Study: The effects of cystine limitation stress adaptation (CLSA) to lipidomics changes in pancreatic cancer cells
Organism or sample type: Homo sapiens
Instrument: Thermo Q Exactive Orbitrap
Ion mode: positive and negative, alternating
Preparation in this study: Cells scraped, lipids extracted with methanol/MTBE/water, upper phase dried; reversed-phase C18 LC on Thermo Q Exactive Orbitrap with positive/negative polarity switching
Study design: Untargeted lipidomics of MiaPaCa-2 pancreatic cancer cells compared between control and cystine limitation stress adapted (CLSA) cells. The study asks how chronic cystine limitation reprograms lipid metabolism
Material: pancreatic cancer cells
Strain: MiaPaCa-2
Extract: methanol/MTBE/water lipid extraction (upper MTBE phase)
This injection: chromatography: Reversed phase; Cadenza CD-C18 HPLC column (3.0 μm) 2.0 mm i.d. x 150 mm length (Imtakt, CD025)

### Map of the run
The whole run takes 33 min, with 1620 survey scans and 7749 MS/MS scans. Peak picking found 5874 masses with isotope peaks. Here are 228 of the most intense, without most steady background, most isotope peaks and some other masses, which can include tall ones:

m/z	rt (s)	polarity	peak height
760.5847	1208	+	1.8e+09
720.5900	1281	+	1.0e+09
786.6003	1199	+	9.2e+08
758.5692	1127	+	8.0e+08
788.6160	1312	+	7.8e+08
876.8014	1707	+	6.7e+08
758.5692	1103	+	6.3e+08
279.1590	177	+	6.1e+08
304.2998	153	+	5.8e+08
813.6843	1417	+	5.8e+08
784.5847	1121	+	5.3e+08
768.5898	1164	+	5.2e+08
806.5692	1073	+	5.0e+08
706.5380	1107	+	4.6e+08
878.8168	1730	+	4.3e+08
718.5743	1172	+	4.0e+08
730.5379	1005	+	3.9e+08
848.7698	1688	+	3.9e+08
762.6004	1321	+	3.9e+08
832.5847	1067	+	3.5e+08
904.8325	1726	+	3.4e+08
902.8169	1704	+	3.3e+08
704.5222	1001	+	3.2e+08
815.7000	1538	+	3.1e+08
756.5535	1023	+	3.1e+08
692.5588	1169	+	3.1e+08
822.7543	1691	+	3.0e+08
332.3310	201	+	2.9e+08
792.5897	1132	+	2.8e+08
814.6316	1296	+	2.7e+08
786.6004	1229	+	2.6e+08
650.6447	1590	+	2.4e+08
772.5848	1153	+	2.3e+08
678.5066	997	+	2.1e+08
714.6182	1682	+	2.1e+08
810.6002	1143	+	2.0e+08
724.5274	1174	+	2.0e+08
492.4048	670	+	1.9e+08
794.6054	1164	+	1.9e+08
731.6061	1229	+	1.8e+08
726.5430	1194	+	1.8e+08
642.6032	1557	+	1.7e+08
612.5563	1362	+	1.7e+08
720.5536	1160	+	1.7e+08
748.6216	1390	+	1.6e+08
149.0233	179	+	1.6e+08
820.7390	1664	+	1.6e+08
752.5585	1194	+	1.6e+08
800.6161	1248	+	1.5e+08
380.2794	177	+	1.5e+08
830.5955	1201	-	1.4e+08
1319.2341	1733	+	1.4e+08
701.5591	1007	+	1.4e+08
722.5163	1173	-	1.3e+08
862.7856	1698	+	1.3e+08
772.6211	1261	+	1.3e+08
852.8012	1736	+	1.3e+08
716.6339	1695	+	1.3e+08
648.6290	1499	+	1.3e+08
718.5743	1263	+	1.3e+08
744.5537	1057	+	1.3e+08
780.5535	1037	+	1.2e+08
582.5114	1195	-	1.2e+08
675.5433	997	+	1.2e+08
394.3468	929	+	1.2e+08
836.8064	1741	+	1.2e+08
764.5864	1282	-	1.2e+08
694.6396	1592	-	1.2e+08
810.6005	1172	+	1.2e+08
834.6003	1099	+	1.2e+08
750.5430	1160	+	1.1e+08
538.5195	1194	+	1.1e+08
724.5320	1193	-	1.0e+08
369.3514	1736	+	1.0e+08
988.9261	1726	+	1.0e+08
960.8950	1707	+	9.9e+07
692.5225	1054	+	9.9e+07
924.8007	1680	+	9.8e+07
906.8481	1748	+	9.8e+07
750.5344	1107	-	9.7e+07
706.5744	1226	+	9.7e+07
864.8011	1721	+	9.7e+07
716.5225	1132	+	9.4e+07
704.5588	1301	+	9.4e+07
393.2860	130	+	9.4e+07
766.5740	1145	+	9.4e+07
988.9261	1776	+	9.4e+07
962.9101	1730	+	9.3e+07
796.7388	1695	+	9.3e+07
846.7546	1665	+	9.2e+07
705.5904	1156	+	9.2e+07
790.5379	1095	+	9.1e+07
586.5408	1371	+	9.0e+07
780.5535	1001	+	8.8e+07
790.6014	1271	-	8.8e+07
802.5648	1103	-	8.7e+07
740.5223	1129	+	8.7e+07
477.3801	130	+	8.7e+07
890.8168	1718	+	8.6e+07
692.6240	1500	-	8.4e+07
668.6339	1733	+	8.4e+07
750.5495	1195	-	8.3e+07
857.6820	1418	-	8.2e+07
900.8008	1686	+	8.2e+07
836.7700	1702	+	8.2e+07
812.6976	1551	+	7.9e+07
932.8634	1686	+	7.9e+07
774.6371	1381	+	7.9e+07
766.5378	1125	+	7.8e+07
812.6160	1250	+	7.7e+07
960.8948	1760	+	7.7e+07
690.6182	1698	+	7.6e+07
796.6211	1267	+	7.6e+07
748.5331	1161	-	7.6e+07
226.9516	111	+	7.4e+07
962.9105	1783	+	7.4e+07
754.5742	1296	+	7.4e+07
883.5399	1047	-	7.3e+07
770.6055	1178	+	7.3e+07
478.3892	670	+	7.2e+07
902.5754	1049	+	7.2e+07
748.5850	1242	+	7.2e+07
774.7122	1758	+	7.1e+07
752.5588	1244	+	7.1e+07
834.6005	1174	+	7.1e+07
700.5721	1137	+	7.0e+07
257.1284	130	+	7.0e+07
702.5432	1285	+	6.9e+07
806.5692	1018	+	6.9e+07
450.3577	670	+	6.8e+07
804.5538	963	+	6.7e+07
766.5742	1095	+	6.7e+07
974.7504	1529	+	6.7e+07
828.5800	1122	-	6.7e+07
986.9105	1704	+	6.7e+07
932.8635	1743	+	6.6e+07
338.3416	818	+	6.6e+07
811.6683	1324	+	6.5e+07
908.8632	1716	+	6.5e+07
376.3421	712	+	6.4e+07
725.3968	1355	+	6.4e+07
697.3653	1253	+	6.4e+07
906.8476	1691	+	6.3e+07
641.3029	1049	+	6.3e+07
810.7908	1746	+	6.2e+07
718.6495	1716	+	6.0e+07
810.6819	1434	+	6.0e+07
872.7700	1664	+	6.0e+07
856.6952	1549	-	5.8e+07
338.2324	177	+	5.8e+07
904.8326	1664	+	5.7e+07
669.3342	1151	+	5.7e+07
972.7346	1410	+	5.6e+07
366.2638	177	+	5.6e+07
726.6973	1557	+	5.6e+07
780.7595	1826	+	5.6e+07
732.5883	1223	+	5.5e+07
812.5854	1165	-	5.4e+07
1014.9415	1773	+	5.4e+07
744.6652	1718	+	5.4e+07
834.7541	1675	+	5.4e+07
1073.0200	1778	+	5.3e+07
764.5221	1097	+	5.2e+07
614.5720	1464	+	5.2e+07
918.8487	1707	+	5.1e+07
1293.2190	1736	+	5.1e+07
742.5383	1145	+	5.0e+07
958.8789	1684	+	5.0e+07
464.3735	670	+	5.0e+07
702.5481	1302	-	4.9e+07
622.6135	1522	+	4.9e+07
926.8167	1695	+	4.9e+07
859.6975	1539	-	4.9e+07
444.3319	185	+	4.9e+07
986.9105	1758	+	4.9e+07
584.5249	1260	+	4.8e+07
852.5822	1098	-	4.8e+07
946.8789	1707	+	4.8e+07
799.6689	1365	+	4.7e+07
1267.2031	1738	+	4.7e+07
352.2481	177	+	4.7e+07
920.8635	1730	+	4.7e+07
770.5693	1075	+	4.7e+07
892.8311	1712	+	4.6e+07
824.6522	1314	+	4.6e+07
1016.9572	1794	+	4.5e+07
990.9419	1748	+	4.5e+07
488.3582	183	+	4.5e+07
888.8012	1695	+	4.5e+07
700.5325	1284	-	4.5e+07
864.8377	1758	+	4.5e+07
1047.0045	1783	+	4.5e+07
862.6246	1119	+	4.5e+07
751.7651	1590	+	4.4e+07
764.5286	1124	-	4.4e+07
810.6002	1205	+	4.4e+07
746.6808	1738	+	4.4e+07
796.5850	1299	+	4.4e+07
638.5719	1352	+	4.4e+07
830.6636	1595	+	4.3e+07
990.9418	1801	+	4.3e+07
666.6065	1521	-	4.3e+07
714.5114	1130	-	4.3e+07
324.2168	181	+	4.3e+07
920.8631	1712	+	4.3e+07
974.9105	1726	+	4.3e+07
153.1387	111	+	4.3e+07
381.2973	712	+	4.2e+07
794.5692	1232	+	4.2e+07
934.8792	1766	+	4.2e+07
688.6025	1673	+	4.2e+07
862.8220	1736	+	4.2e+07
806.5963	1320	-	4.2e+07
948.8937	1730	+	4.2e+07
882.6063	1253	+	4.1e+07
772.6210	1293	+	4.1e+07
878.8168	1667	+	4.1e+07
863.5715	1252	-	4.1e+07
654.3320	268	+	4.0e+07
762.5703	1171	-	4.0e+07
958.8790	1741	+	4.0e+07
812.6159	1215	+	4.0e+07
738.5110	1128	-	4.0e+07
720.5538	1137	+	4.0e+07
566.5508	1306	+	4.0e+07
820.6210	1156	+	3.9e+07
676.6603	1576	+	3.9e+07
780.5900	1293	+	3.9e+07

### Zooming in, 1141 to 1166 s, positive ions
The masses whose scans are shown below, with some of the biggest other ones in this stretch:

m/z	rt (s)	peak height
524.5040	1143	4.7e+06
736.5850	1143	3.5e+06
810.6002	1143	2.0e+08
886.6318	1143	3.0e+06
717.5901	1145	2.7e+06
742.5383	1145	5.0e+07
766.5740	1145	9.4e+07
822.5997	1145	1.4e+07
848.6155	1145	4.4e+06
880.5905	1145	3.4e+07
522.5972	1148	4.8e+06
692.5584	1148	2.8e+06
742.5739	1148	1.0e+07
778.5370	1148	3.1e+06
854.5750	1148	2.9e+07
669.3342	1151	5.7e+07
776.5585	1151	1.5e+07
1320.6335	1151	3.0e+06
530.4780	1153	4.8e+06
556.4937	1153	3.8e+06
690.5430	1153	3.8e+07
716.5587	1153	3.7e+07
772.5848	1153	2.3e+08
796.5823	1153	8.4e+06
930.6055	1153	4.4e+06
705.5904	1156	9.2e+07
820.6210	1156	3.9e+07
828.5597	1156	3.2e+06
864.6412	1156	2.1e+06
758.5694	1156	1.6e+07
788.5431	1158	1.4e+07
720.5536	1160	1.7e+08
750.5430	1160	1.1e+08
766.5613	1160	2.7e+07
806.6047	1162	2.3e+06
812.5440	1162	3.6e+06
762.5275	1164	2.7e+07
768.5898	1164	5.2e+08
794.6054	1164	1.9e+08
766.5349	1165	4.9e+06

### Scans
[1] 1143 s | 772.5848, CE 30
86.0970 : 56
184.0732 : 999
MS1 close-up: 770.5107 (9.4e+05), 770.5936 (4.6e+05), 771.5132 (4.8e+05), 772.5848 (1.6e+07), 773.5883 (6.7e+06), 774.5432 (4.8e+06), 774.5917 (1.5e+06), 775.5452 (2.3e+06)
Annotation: Assigned product ions: 184.0732 C5H15NO4P+, 86.0970 C5H12N+. Ion C43H83NO8P+, likely [M+H]+ of C43H82NO8P; structure open.

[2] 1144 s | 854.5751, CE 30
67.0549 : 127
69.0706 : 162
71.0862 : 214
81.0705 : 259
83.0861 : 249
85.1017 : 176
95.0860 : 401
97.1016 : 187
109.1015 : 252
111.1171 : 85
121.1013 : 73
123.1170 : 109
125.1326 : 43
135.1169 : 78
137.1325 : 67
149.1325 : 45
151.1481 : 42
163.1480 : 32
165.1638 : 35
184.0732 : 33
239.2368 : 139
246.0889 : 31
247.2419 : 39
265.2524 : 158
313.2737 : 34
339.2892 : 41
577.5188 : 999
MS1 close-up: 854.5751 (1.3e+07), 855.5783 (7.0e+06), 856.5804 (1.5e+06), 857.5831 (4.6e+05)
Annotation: Fragments: 577.5188 C37H69O4+, 95.0860 C7H11+, 81.0705 C6H9+. Fragments are those of a phosphatidylinositol. Mass fits PI 34:1, C43H81O13P, as [M+NH4]+.

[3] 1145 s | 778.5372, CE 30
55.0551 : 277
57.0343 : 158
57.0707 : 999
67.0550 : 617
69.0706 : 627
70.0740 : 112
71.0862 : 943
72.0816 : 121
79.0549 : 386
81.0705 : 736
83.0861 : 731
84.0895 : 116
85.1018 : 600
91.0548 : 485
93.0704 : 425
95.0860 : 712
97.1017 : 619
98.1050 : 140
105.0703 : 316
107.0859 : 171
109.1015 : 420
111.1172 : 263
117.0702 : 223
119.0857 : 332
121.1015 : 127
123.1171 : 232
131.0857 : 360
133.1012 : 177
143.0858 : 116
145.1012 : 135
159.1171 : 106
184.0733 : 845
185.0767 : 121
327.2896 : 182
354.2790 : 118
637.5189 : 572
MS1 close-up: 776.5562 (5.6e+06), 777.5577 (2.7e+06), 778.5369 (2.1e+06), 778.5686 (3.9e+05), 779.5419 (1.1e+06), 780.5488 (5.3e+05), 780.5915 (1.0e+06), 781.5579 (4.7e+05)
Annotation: Assigned ions: 71.0862 C5H11+, 57.0707 C4H9+. Composition C44H77NO8P+; not identified further. Likely class: Glycerophospholipids.

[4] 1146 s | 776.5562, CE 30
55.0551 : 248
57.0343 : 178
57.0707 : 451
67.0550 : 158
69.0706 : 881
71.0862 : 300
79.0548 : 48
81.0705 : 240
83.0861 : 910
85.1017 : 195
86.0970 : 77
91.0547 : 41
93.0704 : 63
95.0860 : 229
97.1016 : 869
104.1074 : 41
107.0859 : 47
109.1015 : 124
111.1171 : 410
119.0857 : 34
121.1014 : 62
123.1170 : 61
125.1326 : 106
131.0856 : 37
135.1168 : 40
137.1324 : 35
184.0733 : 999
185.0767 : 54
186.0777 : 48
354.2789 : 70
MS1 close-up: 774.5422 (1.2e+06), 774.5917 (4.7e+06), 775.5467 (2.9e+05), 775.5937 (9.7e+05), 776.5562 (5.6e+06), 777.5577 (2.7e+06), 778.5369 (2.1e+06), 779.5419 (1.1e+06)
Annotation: Assigned ions: 184.0733 C5H15NO4P+, 97.1016 C7H13+, 83.0861 C6H11+, 69.0706 C5H9+. Best ion formula, uncertain: C45H79NO7P+.

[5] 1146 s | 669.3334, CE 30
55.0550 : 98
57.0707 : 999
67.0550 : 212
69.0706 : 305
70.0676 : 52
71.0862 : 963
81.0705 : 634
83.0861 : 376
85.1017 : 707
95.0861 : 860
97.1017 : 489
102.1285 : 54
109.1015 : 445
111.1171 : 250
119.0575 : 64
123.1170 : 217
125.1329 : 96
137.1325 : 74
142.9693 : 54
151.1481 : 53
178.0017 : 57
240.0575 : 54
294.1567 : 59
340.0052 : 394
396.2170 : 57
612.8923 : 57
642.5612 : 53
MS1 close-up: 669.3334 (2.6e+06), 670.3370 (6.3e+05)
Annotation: Fragments with one fitting formula: 97.1017 C7H13+, 95.0861 C7H11+, 85.1017 C6H13+, 81.0705 C6H9+, 71.0862 C5H11+.

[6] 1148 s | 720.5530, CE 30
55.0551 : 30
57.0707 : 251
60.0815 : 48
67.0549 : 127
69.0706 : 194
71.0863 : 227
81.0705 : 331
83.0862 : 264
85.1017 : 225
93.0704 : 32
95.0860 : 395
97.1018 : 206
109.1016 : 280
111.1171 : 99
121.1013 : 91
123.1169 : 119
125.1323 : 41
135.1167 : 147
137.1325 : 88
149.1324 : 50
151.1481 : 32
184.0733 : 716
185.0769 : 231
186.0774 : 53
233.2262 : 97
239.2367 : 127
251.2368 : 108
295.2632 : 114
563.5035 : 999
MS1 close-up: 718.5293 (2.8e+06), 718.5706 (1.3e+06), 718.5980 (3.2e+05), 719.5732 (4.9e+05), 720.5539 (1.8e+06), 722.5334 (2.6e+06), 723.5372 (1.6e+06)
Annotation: Fragment formulas: 563.5035 C36H67O4+, 184.0733 C5H15NO4P+, 95.0860 C7H11+, 81.0705 C6H9+. phosphatidylcholine; PC 31:0; C39H78NO8P; [M+H]+. Only the total of carbons and double bonds is known.

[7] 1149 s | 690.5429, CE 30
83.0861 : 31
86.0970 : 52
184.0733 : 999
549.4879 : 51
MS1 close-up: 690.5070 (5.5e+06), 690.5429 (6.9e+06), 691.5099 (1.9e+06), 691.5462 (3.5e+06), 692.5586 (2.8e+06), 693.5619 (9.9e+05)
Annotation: [M+H]+ of PC O-30:1, C38H76NO7P (rule-based lipid annotation).

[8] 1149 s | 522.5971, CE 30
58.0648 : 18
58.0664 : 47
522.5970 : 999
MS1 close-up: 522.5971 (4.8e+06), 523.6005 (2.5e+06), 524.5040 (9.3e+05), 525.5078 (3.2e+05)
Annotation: Best ion formula, uncertain: C36H76N+. This scan alone may not settle the call.

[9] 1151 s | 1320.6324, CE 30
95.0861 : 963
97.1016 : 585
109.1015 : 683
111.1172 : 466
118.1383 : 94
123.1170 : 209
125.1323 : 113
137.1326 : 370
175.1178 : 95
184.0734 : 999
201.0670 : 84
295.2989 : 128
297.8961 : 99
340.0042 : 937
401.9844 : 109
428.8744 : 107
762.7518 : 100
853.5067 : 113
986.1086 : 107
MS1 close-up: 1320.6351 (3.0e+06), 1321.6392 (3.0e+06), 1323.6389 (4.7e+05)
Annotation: Fragments with one fitting formula: 137.1326 C10H17+, 111.1172 C8H15+, 109.1015 C8H13+, 97.1016 C7H13+, 95.0861 C7H11+.

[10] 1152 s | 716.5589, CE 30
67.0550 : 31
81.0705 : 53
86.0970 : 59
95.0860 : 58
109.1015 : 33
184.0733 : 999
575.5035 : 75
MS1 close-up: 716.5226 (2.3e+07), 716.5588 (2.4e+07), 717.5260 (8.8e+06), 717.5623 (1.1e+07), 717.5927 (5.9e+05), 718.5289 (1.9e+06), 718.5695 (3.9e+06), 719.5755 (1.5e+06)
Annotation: Fragments: 575.5035 C37H67O4+, 184.0733 C5H15NO4P+. [M+H]+ of PC O-32:2, C40H78NO7P (rule-based lipid annotation).

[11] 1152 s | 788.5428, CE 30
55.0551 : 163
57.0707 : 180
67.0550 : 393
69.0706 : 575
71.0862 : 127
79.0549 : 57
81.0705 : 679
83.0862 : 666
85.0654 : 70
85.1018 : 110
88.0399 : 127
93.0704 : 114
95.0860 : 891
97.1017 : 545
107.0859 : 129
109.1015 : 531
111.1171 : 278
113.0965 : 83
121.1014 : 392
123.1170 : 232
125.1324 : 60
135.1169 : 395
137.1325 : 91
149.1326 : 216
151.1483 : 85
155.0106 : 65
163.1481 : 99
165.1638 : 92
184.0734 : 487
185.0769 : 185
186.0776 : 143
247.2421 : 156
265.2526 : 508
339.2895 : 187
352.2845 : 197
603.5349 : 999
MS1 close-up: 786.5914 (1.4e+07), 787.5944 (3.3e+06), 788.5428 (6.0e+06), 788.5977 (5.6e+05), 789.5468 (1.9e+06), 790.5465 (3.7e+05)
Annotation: Best ion formula, uncertain: C40H80NNaO10P+. This ion alone may not settle the call.

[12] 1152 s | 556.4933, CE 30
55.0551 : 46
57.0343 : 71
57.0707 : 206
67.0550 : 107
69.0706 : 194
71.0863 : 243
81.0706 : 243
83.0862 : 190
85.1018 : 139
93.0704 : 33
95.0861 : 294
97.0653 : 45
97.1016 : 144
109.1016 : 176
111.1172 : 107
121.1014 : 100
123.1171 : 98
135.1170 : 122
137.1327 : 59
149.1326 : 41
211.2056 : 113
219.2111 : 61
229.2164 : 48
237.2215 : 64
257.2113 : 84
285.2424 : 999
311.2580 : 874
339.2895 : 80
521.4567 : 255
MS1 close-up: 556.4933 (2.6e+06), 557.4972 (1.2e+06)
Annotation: Fragments: 311.2580 C19H35O3+, 285.2424 C17H33O3+. Lipid: DG 14:0_16:1 (C33H62O5, [M+NH4]+).

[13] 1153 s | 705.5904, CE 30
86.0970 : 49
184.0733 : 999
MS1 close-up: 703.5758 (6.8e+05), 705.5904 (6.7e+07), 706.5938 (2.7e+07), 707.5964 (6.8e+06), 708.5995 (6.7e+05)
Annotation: Fragment formulas: 184.0733 C5H15NO4P+, 86.0970 C5H12N+. SM 34:0;O2, C39H81N2O6P, [M+H]+; sphingomyelin by its class-specific fragments.

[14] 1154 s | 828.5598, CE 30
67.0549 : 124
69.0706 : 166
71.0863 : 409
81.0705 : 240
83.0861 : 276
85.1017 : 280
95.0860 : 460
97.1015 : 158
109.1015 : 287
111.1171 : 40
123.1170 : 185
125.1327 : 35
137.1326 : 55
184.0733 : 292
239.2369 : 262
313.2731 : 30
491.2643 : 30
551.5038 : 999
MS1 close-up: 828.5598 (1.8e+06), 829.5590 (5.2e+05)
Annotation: Fragments: 551.5038 C35H67O4+, 184.0733 C5H15NO4P+, 95.0860 C7H11+, 71.0863 C5H11+. Best ion formula, uncertain: C41H83NO13P+.

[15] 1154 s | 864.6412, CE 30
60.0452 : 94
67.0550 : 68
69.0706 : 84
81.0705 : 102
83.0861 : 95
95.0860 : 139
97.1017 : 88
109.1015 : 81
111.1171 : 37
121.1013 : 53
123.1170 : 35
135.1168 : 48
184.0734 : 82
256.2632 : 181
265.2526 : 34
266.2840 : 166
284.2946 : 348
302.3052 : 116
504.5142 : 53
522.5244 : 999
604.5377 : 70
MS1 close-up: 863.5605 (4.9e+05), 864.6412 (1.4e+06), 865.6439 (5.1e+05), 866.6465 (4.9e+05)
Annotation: Assigned ions: 522.5244 C34H68NO2+, 284.2946 C18H38NO+, 266.2840 C18H36N+, 256.2632 C16H34NO+. Ion C46H90NO13+, likely [M+H]+ of C46H89NO13; structure open.

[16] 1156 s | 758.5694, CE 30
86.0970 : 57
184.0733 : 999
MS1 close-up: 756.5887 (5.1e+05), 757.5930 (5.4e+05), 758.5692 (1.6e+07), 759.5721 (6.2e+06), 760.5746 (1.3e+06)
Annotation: Fragment formulas: 184.0733 C5H15NO4P+, 86.0970 C5H12N+. [M+H]+ of PC 34:2, C42H80NO8P.

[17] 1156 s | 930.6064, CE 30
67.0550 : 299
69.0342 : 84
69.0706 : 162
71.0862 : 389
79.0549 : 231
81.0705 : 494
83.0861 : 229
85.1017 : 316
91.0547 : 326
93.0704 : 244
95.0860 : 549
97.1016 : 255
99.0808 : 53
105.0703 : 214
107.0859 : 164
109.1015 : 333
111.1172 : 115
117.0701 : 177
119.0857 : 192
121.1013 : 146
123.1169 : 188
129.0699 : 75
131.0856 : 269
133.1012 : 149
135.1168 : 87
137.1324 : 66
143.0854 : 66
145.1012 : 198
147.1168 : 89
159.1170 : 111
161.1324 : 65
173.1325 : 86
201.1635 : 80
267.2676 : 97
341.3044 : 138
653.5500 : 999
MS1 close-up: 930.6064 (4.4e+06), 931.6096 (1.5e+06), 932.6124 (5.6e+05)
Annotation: Level 3: PI 40:5 | C49H85O13P | [M+NH4]+.

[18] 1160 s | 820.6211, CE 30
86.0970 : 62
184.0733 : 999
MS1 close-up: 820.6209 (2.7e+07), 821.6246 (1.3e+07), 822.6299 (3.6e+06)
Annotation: Fragment formulas: 184.0733 C5H15NO4P+, 86.0970 C5H12N+. Lipid: PC O-40:6 (C48H86NO7P, [M+H]+).

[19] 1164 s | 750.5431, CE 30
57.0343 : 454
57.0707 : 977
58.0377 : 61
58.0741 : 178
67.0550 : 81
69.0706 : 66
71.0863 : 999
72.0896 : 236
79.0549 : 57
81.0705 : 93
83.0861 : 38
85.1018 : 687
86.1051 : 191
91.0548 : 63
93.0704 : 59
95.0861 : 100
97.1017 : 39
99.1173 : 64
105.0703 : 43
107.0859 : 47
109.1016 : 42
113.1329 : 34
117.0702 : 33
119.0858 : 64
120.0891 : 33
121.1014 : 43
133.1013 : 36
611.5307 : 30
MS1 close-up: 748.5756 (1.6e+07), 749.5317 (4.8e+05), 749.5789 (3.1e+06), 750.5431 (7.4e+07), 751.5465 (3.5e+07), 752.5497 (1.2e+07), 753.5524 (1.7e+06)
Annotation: Assigned product ions: 71.0863 C5H11+, 57.0707 C4H9+. Composition C43H77NO7P+; not identified further.

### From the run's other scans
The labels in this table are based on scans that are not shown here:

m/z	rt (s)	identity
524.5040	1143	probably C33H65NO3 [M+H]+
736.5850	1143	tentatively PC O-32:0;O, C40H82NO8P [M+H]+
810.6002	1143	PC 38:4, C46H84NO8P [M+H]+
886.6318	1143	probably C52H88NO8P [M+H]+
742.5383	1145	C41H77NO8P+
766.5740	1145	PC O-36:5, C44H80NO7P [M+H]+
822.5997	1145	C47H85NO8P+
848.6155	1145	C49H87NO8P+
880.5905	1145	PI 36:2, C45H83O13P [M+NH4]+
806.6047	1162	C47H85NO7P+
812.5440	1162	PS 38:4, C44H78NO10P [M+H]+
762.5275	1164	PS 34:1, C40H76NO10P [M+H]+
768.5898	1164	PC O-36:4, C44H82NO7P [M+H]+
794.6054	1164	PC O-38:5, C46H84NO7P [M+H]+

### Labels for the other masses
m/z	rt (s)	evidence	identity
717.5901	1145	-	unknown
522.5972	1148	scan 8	tentatively C36H76N+
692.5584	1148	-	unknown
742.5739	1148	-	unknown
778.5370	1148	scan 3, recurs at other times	C44H77NO8P+ (perhaps background, or a peak's tail)
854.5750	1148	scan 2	PI 34:1, C43H81O13P [M+NH4]+
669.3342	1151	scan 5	unknown
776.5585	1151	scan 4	tentatively C45H79NO7P+
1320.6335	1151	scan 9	unknown
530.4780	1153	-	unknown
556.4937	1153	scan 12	DG 14:0_16:1, C33H62O5 [M+NH4]+
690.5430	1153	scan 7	PC O-30:1, C38H76NO7P [M+H]+
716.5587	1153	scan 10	PC O-32:2, C40H78NO7P [M+H]+
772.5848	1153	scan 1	probably C43H82NO8P [M+H]+
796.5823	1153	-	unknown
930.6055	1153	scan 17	PI 40:5, C49H85O13P [M+NH4]+
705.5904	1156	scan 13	SM 34:0;O2, C39H81N2O6P [M+H]+
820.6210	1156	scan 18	PC O-40:6, C48H86NO7P [M+H]+
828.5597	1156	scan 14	tentatively C41H83NO13P+
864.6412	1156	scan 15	probably C46H89NO13 [M+H]+
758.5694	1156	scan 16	PC 34:2, C42H80NO8P [M+H]+
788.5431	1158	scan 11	tentatively C40H80NNaO10P+
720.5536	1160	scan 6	PC 31:0, C39H78NO8P [M+H]+
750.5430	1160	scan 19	C43H77NO7P+
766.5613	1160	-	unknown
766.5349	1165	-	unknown